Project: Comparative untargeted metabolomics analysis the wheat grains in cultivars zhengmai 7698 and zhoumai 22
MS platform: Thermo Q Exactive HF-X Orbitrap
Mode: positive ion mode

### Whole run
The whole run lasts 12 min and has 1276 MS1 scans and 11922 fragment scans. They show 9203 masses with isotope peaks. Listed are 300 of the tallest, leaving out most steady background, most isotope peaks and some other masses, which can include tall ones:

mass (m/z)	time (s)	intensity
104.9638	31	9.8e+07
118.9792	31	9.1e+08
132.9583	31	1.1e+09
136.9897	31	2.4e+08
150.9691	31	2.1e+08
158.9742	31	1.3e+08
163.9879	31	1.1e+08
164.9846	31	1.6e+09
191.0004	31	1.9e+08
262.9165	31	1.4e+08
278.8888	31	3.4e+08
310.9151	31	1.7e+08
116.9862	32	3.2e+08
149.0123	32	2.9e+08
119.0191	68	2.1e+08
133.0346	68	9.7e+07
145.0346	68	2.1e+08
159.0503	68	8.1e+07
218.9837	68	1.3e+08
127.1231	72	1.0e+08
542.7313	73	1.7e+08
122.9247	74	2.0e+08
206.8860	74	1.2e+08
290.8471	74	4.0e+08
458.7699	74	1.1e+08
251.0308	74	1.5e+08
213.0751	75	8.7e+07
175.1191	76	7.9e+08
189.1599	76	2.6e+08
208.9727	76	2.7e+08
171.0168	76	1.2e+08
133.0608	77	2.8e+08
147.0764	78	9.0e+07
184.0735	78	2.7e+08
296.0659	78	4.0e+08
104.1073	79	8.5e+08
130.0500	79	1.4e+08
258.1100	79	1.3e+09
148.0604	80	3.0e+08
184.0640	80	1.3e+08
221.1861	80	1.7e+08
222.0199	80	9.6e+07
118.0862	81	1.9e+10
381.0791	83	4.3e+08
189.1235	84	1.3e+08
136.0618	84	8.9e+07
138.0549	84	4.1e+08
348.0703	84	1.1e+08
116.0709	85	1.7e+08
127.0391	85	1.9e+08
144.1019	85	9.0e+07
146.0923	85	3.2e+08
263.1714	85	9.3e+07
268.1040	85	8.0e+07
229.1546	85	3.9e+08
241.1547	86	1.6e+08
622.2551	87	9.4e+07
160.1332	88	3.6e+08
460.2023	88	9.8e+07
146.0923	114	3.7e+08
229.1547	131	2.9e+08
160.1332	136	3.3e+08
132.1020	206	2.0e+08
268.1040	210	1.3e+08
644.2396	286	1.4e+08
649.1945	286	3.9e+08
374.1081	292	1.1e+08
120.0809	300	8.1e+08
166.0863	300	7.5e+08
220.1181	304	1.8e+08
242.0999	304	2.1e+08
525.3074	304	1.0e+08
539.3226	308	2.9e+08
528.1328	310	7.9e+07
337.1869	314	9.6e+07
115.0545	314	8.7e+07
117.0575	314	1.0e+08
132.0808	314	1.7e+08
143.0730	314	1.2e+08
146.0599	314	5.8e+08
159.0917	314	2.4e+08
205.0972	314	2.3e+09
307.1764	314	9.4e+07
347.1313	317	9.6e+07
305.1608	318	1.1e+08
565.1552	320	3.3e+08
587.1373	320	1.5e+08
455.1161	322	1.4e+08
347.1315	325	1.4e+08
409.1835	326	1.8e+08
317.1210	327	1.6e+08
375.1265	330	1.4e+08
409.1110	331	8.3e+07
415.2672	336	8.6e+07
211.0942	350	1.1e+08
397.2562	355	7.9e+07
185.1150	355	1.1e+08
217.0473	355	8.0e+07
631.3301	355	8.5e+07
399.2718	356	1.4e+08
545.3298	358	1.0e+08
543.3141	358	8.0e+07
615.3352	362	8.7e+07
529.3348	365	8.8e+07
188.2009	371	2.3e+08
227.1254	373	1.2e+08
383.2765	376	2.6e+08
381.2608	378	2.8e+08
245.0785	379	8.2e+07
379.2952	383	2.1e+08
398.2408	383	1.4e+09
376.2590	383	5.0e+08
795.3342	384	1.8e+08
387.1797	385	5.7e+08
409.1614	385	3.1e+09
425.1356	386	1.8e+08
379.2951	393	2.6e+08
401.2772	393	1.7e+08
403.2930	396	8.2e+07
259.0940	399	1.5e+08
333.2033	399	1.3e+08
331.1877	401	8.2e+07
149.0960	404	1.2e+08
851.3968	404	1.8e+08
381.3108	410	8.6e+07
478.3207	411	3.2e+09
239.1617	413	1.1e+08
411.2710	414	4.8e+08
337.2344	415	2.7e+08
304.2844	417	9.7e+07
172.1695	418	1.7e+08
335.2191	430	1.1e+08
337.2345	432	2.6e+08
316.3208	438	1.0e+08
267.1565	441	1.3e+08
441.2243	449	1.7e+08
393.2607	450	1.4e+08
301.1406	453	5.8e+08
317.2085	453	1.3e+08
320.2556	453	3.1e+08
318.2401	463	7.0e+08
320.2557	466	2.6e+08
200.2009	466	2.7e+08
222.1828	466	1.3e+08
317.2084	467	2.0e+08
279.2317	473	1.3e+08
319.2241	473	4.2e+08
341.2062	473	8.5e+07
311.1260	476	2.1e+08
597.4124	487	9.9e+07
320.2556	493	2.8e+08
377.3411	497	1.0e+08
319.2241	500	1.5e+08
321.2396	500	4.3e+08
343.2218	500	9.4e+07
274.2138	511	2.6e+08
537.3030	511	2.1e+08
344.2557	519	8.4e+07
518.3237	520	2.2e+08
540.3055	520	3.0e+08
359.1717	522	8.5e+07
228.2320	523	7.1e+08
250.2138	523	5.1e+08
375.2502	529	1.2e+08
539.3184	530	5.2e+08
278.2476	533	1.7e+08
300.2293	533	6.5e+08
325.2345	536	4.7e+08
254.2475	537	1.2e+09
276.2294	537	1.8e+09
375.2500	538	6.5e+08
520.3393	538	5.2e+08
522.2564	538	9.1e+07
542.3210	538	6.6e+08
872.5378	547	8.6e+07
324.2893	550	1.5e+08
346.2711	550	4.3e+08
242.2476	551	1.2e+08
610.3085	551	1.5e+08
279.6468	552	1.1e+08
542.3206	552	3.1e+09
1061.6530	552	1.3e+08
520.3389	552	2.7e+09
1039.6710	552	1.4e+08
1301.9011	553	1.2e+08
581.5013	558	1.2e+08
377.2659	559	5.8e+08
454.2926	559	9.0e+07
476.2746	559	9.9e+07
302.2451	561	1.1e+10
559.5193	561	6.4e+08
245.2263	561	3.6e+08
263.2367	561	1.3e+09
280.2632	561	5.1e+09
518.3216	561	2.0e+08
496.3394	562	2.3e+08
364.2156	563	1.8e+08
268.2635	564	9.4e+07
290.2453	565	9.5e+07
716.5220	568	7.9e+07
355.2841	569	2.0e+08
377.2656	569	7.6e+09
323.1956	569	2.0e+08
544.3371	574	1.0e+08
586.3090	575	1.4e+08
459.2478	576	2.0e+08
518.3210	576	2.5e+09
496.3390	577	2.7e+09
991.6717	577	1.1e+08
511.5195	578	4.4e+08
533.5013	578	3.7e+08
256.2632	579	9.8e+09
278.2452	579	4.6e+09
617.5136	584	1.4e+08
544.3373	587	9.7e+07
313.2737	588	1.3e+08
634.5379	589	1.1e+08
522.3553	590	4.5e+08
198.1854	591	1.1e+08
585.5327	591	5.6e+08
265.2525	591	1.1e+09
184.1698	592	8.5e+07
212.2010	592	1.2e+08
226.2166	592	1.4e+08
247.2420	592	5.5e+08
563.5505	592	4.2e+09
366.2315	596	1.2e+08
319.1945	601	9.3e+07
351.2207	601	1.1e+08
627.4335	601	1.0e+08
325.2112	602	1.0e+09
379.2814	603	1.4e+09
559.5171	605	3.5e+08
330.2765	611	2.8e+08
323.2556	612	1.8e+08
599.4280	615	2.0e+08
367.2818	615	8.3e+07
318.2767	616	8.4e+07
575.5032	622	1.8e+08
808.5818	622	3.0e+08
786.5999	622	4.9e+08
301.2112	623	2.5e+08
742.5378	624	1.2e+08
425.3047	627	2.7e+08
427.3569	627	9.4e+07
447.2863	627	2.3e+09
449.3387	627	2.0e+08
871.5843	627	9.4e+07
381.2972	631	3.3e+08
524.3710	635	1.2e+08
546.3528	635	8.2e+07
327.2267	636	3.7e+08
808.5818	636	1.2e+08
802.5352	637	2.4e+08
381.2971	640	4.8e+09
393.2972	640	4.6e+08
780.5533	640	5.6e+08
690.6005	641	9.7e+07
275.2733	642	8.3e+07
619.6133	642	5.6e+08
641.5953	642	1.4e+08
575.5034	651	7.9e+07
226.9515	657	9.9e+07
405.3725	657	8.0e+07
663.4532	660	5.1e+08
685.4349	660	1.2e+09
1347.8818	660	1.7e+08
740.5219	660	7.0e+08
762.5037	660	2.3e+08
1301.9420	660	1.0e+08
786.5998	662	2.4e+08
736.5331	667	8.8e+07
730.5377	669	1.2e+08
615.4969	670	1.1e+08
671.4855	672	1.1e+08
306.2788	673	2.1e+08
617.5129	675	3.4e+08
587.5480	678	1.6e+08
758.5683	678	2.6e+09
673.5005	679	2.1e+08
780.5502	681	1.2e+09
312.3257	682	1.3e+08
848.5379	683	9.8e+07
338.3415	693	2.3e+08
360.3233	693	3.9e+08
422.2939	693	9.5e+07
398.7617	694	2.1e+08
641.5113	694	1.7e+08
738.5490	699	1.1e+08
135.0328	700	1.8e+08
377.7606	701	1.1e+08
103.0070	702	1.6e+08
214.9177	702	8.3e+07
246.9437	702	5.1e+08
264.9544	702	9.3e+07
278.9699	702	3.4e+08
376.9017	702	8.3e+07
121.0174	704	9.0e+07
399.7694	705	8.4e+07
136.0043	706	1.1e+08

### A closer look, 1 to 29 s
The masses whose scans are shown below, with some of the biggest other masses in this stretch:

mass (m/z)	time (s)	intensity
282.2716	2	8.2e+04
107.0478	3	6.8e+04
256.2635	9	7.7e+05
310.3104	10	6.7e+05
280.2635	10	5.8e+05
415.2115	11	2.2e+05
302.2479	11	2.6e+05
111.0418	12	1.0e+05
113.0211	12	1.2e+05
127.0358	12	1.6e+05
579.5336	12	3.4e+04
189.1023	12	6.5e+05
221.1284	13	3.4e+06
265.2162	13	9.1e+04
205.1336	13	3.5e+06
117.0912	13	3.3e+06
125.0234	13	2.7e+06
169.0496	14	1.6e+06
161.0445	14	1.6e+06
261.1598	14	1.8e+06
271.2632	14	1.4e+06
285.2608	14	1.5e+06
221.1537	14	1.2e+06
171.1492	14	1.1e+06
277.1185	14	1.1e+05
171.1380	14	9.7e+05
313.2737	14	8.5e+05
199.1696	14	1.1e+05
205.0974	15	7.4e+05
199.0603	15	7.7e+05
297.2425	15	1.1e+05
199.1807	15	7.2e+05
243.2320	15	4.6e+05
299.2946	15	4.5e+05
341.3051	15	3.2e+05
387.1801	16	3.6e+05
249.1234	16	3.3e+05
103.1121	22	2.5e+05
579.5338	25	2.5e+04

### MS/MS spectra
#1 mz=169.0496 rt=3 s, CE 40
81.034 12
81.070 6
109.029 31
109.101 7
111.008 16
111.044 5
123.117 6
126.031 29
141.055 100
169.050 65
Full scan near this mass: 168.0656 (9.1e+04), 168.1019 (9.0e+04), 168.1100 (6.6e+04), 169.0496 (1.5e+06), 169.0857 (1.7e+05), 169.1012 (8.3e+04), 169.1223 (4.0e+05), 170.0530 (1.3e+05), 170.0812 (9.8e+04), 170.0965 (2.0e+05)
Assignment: C8H9O4+; most likely C8H8O4 as [M+H]+. No structure assigned.
Annotated peaks: m/z 81.034 C5H5O+ (loss of C3H4O3); m/z 81.070 C6H9+ (loss of C2O4); m/z 109.029 C6H5O2+ (loss of C2H4O2); m/z 111.008 C5H3O3+ (loss of C3H6O); m/z 111.044 C6H7O2+ (loss of C2H2O2); m/z 126.031 C6H6O3+•; m/z 141.055 C7H9O3+ (loss of CO); m/z 169.050 C8H9O4+ precursor

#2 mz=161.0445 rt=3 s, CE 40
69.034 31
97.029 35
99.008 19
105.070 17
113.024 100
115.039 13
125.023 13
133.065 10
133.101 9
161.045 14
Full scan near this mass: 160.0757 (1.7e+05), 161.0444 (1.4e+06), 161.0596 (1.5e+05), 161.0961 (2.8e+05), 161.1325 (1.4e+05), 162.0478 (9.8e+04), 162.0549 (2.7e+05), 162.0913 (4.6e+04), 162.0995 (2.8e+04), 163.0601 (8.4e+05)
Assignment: Composition C6H9O5+; not identified further.
Annotated peaks: m/z 69.034 C4H5O+ (loss of C2H4O4); m/z 97.029 C5H5O2+ (loss of CH2O2 + H2O); m/z 99.008 C4H3O3+ (loss of C2H6O2); m/z 113.024 C5H5O3+ (loss of CH4O2); m/z 115.039 C5H7O3+ (loss of CH2O2); m/z 125.023 C6H5O3+ (loss of 2 H2O); m/z 161.045 C6H9O5+ precursor

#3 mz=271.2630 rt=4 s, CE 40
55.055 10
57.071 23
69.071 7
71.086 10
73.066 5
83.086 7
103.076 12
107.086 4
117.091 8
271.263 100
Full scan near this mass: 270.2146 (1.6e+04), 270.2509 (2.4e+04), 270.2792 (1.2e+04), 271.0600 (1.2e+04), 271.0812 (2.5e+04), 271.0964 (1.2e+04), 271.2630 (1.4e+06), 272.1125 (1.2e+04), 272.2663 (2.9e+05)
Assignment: C17H35O2+; most likely C17H34O2 as [M+H]+. No structure assigned. Likely class: Fatty Acyls.
Annotated peaks: m/z 55.055 C4H7+; m/z 57.071 C4H9+; m/z 69.071 C5H9+; m/z 71.086 C5H11+; m/z 73.066 C4H9O+; m/z 83.086 C6H11+; m/z 103.076 C5H11O2+; m/z 107.086 C8H11+; m/z 117.091 C6H13O2+; m/z 271.263 C17H35O2+ precursor

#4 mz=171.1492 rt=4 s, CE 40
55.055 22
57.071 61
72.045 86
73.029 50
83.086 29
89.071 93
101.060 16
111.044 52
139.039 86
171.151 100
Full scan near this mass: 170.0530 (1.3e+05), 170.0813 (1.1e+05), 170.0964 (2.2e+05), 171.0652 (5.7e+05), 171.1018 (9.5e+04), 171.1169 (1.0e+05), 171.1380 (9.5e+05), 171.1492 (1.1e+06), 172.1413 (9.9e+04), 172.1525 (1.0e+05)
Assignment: Composition C9H19N2O+; not identified further.
Annotated peaks: m/z 55.055 C4H7+; m/z 57.071 C4H9+; m/z 72.045 C3H6NO+ (loss of C6H13N); m/z 83.086 C6H11+ (loss of C3H8N2O); m/z 89.071 C3H9N2O+ (loss of C6H10); m/z 171.151 C9H19N2O+ precursor

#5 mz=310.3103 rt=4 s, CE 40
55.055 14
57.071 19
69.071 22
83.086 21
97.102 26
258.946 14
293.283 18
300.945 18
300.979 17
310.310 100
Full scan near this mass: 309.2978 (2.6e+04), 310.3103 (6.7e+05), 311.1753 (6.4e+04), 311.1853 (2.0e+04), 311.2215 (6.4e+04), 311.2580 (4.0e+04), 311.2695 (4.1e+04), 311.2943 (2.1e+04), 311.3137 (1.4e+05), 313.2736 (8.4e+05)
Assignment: Composition C20H40NO+; not identified further.
Annotated peaks: m/z 55.055 C4H7+; m/z 57.071 C4H9+; m/z 69.071 C5H9+; m/z 83.086 C6H11+; m/z 97.102 C7H13+; m/z 310.310 C20H40NO+ precursor

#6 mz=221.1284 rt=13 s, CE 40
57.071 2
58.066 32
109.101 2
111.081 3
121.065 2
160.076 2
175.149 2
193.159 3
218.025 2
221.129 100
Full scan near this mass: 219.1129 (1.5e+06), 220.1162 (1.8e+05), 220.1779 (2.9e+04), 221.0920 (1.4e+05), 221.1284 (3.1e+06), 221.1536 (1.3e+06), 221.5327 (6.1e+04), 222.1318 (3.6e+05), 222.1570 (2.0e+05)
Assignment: C12H17N2O2+; most likely C12H16N2O2 as [M+H]+. No structure assigned.
Annotated peaks: m/z 57.071 C4H9+; m/z 58.066 C3H8N+; m/z 109.101 C8H13+; m/z 111.081 C7H11O+; m/z 121.065 C8H9O+; m/z 160.076 C10H10NO+ (loss of C2H7NO); m/z 221.129 C12H17N2O2+ precursor
Ranked candidates for C12H16N2O2 [M+H]+: O=c1cccc2n1CC1CC2CN(CO)C1 43%; C[N+]1([O-])CC2CC(C1)c1cccc(=O)n1C2 4%; something else 53%

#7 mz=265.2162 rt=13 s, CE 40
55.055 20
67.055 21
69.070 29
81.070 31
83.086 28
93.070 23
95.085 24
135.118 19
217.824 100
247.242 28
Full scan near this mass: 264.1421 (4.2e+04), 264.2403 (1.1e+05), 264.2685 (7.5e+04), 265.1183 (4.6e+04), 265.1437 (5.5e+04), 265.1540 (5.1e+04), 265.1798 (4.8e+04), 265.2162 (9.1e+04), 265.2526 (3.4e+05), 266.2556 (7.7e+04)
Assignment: Composition C17H29O2+; not identified further. The spectrum may be mixed.
Annotated peaks: m/z 55.055 C4H7+; m/z 67.055 C5H7+; m/z 69.070 C5H9+; m/z 81.070 C6H9+; m/z 83.086 C6H11+; m/z 93.070 C7H9+; m/z 95.085 C7H11+; m/z 135.118 C10H15+
Ranked candidates for C17H28O2 [M+H]+: 3,7,11-Trimethyl-2,6,10-dodecatrienyl acetate, CC(=O)OCC=C(C)CCC=C(C)CCC=C(C)C 19%; Nerolidyl acetate, C=CC(C)(CCC=C(C)CCC=C(C)C)OC(C)=O 3%; something else 78%

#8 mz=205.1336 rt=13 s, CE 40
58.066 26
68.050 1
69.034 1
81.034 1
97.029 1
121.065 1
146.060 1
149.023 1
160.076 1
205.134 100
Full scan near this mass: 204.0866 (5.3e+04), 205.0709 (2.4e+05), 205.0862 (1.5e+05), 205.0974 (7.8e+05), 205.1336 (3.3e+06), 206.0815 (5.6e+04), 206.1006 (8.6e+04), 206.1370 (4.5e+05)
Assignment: C12H17N2O+; most likely C12H16N2O as [M+H]+. No structure assigned.
Annotated peaks: m/z 58.066 C3H8N+; m/z 146.060 C9H8NO+ (loss of C3H9N); m/z 205.134 C12H17N2O+ precursor
Ranked candidates for C12H16N2O [M+H]+: N-Methylcytisine, CN1CC2CC(C1)c1cccc(=O)n1C2 48%; something else 52%

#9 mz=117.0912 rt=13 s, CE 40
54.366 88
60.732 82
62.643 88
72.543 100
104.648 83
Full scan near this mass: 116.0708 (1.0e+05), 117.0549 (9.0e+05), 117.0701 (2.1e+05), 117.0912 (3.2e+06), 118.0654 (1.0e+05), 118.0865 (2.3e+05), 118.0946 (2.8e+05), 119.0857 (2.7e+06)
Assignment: Tentative composition C6H13O2+. A better scan would help confirm this. Much of the strong signal is not assigned to this ion.

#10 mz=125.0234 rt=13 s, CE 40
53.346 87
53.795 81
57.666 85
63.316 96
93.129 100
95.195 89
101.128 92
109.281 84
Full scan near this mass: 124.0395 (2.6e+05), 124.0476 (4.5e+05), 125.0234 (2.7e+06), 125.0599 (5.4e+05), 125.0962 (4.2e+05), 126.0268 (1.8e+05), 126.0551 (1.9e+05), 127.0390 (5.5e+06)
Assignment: Tentative composition C6H5O3+. Possibly formed in the source. Much of the strong signal is not assigned to this ion.

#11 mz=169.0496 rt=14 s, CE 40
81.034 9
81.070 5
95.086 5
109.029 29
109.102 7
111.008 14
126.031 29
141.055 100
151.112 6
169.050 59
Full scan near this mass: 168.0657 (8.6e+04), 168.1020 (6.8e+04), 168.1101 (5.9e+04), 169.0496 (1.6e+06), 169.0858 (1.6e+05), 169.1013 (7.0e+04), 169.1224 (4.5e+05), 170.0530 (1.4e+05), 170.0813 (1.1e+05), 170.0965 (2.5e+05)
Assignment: C8H9O4+; most likely C8H8O4 as [M+H]+. No structure assigned.
Annotated peaks: m/z 81.034 C5H5O+ (loss of C3H4O3); m/z 81.070 C6H9+ (loss of C2O4); m/z 109.029 C6H5O2+ (loss of C2H4O2); m/z 111.008 C5H3O3+ (loss of C3H6O); m/z 126.031 C6H6O3+•; m/z 141.055 C7H9O3+ (loss of CO); m/z 169.050 C8H9O4+ precursor

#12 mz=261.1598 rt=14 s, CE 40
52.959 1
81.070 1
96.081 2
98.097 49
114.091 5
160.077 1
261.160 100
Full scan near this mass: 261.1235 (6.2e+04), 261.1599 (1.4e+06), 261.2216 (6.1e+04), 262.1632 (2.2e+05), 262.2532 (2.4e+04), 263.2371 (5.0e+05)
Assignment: C15H21N2O2+; most likely C15H20N2O2 as [M+H]+. No structure assigned.
Annotated peaks: m/z 98.097 C6H12N+; m/z 114.091 C6H12NO+; m/z 261.160 C15H21N2O2+ precursor
Ranked candidates for C15H20N2O2 [M+H]+: Baptifoline, O=c1cccc2n1CC1CC2CN2CCC(O)CC12 10%; O=c1cccc2n1CC1CC2CN2CCCCC12O 6%; something else 84%

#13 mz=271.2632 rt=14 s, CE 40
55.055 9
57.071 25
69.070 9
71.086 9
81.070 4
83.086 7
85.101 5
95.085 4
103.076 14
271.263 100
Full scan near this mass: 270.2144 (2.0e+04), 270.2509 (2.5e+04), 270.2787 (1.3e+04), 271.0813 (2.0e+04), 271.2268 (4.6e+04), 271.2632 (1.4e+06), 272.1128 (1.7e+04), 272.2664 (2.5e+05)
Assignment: C17H35O2+; most likely C17H34O2 as [M+H]+. No structure assigned. Likely class: Fatty Acyls.
Annotated peaks: m/z 55.055 C4H7+; m/z 57.071 C4H9+; m/z 69.070 C5H9+; m/z 71.086 C5H11+; m/z 81.070 C6H9+; m/z 83.086 C6H11+; m/z 85.101 C6H13+; m/z 95.085 C7H11+; m/z 103.076 C5H11O2+; m/z 271.263 C17H35O2+ precursor

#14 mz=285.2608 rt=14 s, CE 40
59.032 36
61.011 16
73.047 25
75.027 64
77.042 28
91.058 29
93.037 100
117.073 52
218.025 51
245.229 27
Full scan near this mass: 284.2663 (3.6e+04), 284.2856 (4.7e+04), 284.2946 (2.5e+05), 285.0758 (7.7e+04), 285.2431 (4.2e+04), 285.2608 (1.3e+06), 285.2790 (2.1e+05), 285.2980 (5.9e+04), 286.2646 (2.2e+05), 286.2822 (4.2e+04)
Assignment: No formula scored well. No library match.

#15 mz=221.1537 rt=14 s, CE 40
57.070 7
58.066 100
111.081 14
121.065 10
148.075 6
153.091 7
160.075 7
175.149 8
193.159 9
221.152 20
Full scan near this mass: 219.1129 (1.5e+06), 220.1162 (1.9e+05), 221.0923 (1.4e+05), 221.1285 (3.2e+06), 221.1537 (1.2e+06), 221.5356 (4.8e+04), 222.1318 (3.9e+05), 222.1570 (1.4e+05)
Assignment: Tentative composition C14H21O2+. The spectrum may be mixed.

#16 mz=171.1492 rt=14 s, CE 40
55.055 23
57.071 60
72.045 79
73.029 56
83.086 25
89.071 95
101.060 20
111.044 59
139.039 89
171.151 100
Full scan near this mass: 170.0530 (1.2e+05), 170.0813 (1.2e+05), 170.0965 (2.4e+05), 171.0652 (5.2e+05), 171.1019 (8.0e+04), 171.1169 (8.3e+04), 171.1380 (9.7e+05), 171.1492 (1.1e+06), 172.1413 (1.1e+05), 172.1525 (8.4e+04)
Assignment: Composition C9H19N2O+; not identified further.
Annotated peaks: m/z 55.055 C4H7+; m/z 57.071 C4H9+; m/z 72.045 C3H6NO+ (loss of C6H13N); m/z 83.086 C6H11+ (loss of C3H8N2O); m/z 89.071 C3H9N2O+ (loss of C6H10); m/z 171.151 C9H19N2O+ precursor

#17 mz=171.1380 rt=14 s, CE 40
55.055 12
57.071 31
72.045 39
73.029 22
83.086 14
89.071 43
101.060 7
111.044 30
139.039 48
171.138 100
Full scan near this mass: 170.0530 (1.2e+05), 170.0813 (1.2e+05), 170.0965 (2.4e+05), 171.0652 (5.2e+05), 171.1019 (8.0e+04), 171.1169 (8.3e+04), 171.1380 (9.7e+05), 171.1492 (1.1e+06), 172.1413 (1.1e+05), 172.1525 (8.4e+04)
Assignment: C10H19O2+; most likely C10H18O2 as [M+H]+. No structure assigned. The spectrum may be mixed.

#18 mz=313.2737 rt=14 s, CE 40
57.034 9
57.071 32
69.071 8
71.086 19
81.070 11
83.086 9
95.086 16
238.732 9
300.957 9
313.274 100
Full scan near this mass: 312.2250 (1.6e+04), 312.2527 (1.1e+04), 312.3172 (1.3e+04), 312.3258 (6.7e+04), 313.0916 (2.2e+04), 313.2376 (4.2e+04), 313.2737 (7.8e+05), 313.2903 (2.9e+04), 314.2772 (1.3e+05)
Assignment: Likely the lipid MG 16:0 (C19H38O4, [M+H-H2O]+).
Annotated peaks: m/z 57.034 C3H5O+; m/z 57.071 C4H9+; m/z 69.071 C5H9+; m/z 71.086 C5H11+; m/z 81.070 C6H9+; m/z 83.086 C6H11+; m/z 95.086 C7H11+; m/z 313.274 C19H37O3+ precursor

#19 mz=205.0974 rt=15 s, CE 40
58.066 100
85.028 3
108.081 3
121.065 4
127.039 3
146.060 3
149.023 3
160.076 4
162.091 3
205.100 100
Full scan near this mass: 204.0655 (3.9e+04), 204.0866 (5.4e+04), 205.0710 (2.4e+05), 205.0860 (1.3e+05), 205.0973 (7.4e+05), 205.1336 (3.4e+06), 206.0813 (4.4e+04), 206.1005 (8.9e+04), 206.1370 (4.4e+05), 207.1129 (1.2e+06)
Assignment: Composition C11H13N2O2+; not identified further.
Annotated peaks: m/z 58.066 C3H8N+; m/z 160.076 C10H10NO+ (loss of CH3NO); m/z 205.100 C11H13N2O2+ precursor

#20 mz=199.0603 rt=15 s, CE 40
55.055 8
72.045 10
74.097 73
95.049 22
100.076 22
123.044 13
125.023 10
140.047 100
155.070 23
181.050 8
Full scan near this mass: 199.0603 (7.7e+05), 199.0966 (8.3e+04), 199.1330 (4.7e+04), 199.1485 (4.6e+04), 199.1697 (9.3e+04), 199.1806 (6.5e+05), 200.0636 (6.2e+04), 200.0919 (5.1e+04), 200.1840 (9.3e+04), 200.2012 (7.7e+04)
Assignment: Likely Syringic acid, COc1cc(C(=O)O)cc(OC)c1O (C9H10O5, [M+H]+). Likely class: Benzene and substituted derivatives. The spectrum may be mixed.
Annotated peaks: m/z 55.055 C4H7+; m/z 95.049 C6H7O+; m/z 123.044 C7H7O2+ (loss of C2H4O3); m/z 125.023 C6H5O3+ (loss of C3H6O2); m/z 140.047 C7H8O3+•; m/z 155.070 C8H11O3+ (loss of CO2); m/z 181.050 C9H9O4+ (loss of H2O)
Ranked candidates for C9H10O5 [M+H]+: Syringic acid, COc1cc(C(=O)O)cc(OC)c1O 76%; 3-Hydroxy-4,5-dimethoxybenzoic acid, COc1cc(C(=O)O)cc(O)c1OC 5%; something else 19%

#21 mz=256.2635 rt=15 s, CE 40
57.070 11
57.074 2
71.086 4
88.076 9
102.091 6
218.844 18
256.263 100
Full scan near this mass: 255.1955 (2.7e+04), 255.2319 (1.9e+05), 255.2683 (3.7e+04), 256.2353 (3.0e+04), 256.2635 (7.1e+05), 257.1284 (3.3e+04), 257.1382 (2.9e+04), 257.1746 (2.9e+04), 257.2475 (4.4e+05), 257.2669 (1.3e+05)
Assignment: Composition C16H34NO+; not identified further.
Annotated peaks: m/z 57.070 C4H9+; m/z 71.086 C5H11+; m/z 88.076 C4H10NO+; m/z 102.091 C5H12NO+; m/z 256.263 C16H34NO+ precursor

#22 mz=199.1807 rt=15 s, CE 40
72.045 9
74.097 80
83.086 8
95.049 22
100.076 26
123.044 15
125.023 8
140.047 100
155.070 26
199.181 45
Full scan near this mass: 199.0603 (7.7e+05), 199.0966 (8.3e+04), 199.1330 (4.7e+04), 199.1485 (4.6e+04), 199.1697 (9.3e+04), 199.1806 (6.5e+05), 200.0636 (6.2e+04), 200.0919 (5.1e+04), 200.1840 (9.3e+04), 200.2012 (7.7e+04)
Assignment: C11H23N2O+; most likely C11H22N2O as [M+H]+. No structure assigned. The spectrum may be mixed.

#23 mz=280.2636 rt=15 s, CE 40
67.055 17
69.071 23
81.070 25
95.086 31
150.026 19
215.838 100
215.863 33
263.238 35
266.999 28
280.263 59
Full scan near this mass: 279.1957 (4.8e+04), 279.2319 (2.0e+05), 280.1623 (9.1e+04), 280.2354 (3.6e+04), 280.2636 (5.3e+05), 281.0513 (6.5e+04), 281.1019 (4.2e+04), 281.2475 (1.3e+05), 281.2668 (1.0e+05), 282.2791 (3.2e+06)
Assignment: Composition C18H34NO+; not identified further. Much of the strong signal is not assigned to this ion.

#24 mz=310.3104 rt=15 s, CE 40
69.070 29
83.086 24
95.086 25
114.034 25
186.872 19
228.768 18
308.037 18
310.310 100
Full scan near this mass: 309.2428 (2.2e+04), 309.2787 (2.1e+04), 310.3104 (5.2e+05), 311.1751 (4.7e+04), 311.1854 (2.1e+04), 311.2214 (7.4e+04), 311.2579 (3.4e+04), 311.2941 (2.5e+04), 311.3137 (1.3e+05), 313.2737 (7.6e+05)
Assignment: Composition C20H40NO+; not identified further.

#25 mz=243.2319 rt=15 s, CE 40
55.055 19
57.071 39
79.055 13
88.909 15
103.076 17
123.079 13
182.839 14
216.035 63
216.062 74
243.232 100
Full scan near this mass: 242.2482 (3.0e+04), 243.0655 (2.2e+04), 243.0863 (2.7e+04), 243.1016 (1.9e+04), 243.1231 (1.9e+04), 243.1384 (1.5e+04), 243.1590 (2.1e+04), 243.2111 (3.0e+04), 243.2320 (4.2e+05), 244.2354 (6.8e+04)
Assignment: Tentative composition C15H31O2+. Much of the strong signal is not assigned to this ion.

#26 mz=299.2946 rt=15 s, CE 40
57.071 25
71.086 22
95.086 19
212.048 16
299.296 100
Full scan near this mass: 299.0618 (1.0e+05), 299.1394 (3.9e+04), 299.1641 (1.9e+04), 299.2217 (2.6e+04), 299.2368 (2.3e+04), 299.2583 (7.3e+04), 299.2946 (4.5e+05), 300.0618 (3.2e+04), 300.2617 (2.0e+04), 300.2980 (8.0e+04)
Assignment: Tentatively the lipid FA 18:0 methyl ester (C19H38O2, [M+H]+).
Annotated peaks: m/z 57.071 C4H9+; m/z 71.086 C5H11+; m/z 95.086 C7H11+; m/z 299.296 C19H39O2+ precursor

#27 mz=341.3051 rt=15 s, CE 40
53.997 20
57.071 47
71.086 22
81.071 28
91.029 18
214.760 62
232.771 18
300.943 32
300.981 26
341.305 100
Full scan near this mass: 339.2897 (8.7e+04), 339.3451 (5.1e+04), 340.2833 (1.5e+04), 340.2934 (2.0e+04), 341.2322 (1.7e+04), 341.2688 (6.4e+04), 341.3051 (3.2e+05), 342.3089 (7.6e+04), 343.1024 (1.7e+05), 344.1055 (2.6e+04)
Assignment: Tentative composition C21H41O3+.

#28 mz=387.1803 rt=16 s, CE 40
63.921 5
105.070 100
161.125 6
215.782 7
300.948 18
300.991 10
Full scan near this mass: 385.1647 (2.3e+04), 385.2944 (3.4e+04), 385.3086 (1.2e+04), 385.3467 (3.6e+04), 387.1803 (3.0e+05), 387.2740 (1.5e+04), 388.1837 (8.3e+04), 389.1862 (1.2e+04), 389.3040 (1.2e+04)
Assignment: C22H27O6+; most likely C22H26O6 as [M+H]+. No structure assigned. A better scan would help confirm this.
Annotated peaks: m/z 105.070 C8H9+
Ranked candidates for C22H26O6 [M+H]+: Cc1ccc(C2OC3COC(c4ccc(C)cc4)OC3C(C(O)CO)O2)cc1 40%; something else 60%

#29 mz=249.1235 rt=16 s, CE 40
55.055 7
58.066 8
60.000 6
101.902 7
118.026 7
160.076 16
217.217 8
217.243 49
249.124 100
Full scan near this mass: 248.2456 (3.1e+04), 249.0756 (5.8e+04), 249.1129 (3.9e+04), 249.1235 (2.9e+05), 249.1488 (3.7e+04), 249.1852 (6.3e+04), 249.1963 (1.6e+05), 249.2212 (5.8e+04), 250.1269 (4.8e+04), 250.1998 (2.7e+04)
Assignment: Composition C13H17N2O3+; not identified further. A better scan would help confirm this. The spectrum may be mixed.

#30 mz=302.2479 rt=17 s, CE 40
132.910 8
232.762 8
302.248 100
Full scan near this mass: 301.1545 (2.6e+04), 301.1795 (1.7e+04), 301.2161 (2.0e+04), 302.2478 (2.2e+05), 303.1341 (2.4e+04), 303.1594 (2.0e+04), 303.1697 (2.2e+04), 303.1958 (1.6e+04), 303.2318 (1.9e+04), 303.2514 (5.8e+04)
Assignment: Tentative composition C20H32NO+. A better scan would help confirm this.

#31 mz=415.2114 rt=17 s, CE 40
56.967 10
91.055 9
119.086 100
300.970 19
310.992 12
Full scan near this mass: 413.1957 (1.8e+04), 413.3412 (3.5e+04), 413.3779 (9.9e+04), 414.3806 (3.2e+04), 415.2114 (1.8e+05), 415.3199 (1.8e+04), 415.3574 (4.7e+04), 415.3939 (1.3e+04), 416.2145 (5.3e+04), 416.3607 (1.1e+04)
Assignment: Composition C24H31O6+; not identified further.
Annotated peaks: m/z 91.055 C7H7+; m/z 119.086 C9H11+

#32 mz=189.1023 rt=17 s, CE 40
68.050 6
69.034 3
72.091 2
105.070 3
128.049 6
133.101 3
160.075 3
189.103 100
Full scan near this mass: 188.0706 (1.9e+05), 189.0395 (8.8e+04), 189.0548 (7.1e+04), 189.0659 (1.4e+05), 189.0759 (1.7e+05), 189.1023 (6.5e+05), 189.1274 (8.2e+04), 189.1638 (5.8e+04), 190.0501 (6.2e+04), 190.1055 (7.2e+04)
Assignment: Tentative composition C11H13N2O+. Possibly formed in the source. The spectrum may be mixed.
Annotated peaks: m/z 68.050 C4H6N+; m/z 69.034 C4H5O+; m/z 105.070 C8H9+ (loss of C3H4N2O); m/z 128.049 C9H6N+ (loss of C2H7NO); m/z 133.101 C10H13+ (loss of CN2O); m/z 160.075 C10H10NO+ (loss of CH3N); m/z 189.103 C11H13N2O+ precursor

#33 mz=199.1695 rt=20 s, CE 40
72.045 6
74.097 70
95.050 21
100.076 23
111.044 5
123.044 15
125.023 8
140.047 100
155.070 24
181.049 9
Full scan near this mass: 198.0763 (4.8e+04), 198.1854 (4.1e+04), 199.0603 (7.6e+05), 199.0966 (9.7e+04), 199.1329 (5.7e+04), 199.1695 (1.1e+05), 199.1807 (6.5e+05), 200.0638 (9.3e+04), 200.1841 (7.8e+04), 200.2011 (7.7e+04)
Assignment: Tentative composition C12H23O2+. The call may need more than this one scan. Much of the strong signal is not assigned to this ion. The spectrum may be mixed.

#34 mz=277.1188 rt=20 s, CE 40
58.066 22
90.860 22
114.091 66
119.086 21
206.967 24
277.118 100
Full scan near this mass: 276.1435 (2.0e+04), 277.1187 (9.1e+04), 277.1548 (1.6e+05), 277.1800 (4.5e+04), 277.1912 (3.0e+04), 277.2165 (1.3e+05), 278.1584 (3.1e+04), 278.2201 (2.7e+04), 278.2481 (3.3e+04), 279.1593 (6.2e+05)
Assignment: Tentative composition C14H17N2O4+. A better scan would help confirm this. The spectrum may be mixed.
Annotated peaks: m/z 58.066 C3H8N+; m/z 114.091 C6H12NO+; m/z 119.086 C9H11+; m/z 277.118 C14H17N2O4+ precursor
Ranked candidates for C14H16N2O4 [M+H]+: CC1(CCCc2cc(=O)oc3[nH]c(=O)[nH]c(=O)c23)CC1 25%; something else 75%

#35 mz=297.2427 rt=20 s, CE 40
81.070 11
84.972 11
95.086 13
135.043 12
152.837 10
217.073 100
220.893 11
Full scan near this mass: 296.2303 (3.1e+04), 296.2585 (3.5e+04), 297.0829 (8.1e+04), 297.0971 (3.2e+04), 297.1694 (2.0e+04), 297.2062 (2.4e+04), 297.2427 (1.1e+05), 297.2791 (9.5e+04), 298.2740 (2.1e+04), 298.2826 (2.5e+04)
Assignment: Tentative composition C18H33O3+. A better scan would help confirm this. Much of the strong signal is not assigned to this ion. The spectrum may be mixed.

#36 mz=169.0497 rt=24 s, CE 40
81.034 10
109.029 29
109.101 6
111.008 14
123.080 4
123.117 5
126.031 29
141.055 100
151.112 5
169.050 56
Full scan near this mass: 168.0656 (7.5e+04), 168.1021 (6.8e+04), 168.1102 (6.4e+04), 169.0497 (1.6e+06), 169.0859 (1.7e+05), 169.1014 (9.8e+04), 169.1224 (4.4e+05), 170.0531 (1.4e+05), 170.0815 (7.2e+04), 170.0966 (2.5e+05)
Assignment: Composition C8H9O4+; not identified further.
Annotated peaks: m/z 81.034 C5H5O+ (loss of C3H4O3); m/z 109.029 C6H5O2+ (loss of C2H4O2); m/z 111.008 C5H3O3+ (loss of C3H6O); m/z 126.031 C6H6O3+•; m/z 141.055 C7H9O3+ (loss of CO); m/z 169.050 C8H9O4+ precursor

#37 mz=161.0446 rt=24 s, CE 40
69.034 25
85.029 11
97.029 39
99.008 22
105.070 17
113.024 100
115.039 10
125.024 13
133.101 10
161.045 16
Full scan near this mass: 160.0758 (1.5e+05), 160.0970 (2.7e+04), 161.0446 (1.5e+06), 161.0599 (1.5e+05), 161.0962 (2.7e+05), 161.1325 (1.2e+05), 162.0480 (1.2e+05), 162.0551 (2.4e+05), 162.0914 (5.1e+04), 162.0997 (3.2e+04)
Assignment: Composition C6H9O5+; not identified further.
Annotated peaks: m/z 69.034 C4H5O+ (loss of C2H4O4); m/z 85.029 C4H5O2+ (loss of C2H4O3); m/z 97.029 C5H5O2+ (loss of CH2O2 + H2O); m/z 99.008 C4H3O3+ (loss of C2H6O2); m/z 113.024 C5H5O3+ (loss of CH4O2); m/z 115.039 C5H7O3+ (loss of CH2O2); m/z 125.024 C6H5O3+ (loss of 2 H2O); m/z 161.045 C6H9O5+ precursor

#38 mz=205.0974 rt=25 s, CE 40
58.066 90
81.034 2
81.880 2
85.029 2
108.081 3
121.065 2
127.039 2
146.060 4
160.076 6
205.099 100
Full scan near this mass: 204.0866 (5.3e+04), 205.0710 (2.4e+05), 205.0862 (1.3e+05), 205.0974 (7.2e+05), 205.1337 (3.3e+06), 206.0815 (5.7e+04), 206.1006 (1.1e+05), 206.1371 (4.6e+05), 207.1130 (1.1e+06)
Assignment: Composition C11H13N2O2+; not identified further.
Annotated peaks: m/z 58.066 C3H8N+; m/z 146.060 C9H8NO+ (loss of C2H5NO); m/z 160.076 C10H10NO+ (loss of CH3NO); m/z 205.099 C11H13N2O2+ precursor

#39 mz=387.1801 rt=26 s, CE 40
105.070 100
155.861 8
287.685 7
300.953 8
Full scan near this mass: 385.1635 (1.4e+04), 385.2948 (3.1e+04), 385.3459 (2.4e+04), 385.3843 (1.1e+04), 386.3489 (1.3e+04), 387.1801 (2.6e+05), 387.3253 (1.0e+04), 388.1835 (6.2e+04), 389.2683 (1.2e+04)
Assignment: Tentative composition C22H27O6+.
Annotated peaks: m/z 105.070 C8H9+

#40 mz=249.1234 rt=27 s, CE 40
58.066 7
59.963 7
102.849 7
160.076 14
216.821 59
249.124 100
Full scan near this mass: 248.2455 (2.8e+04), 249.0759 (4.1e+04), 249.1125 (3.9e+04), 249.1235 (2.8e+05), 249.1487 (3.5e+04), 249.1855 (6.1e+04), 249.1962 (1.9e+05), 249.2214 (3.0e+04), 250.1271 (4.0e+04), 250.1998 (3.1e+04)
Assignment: Composition C13H17N2O3+; not identified further. A better scan would help confirm this. The spectrum may be mixed.

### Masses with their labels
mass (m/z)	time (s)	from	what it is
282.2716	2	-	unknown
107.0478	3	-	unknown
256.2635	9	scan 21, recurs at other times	C16H34NO+ (perhaps background, or a peak's tail)
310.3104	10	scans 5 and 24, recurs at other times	C20H40NO+ (perhaps background, or a peak's tail)
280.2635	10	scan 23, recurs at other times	probably C18H34NO+ (the spectrum may be mixed) (perhaps background, or a peak's tail)
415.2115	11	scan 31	C24H31O6+
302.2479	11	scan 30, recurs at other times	tentatively C20H32NO+ (perhaps background, or a peak's tail)
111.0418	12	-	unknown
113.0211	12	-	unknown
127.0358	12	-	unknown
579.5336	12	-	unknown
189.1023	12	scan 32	tentatively C11H13N2O+ (the spectrum may be mixed)
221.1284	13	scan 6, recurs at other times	probably C12H16N2O2 [M+H]+ (perhaps background, or a peak's tail)
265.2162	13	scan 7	C17H29O2+ (the spectrum may be mixed)
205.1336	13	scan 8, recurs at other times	probably C12H16N2O [M+H]+ (perhaps background, or a peak's tail)
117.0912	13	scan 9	tentatively C6H13O2+ (the spectrum may be mixed)
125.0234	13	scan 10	tentatively C6H5O3+ (the spectrum may be mixed)
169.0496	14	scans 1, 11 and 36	probably C8H8O4 [M+H]+
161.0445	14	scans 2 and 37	C6H9O5+
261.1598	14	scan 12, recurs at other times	probably C15H20N2O2 [M+H]+ (perhaps background, or a peak's tail)
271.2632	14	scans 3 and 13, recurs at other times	probably C17H34O2 [M+H]+ (perhaps background, or a peak's tail)
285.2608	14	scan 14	unknown
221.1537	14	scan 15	tentatively C14H21O2+ (the spectrum may be mixed)
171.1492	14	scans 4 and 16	C9H19N2O+
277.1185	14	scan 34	tentatively C14H17N2O4+ (the spectrum may be mixed)
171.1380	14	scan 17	probably C10H18O2 [M+H]+ (the spectrum may be mixed)
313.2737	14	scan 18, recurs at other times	likely MG 16:0, C19H38O4 [M+H-H2O]+ (perhaps background, or a peak's tail)
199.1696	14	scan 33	tentatively C12H23O2+ (the spectrum may be mixed)
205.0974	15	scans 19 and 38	C11H13N2O2+
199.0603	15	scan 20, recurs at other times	likely Syringic acid, C9H10O5 [M+H]+ (the spectrum may be mixed) (perhaps background, or a peak's tail)
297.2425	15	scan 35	tentatively C18H33O3+ (the spectrum may be mixed)
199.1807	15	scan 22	probably C11H22N2O [M+H]+ (the spectrum may be mixed)
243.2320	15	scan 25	tentatively C15H31O2+ (the spectrum may be mixed)
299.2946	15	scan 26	tentatively FA 18:0 methyl ester, C19H38O2 [M+H]+
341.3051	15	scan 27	tentatively C21H41O3+
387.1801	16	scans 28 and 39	probably C22H26O6 [M+H]+
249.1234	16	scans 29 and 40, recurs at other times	probably C13H17N2O3+ (the spectrum may be mixed) (perhaps background, or a peak's tail)
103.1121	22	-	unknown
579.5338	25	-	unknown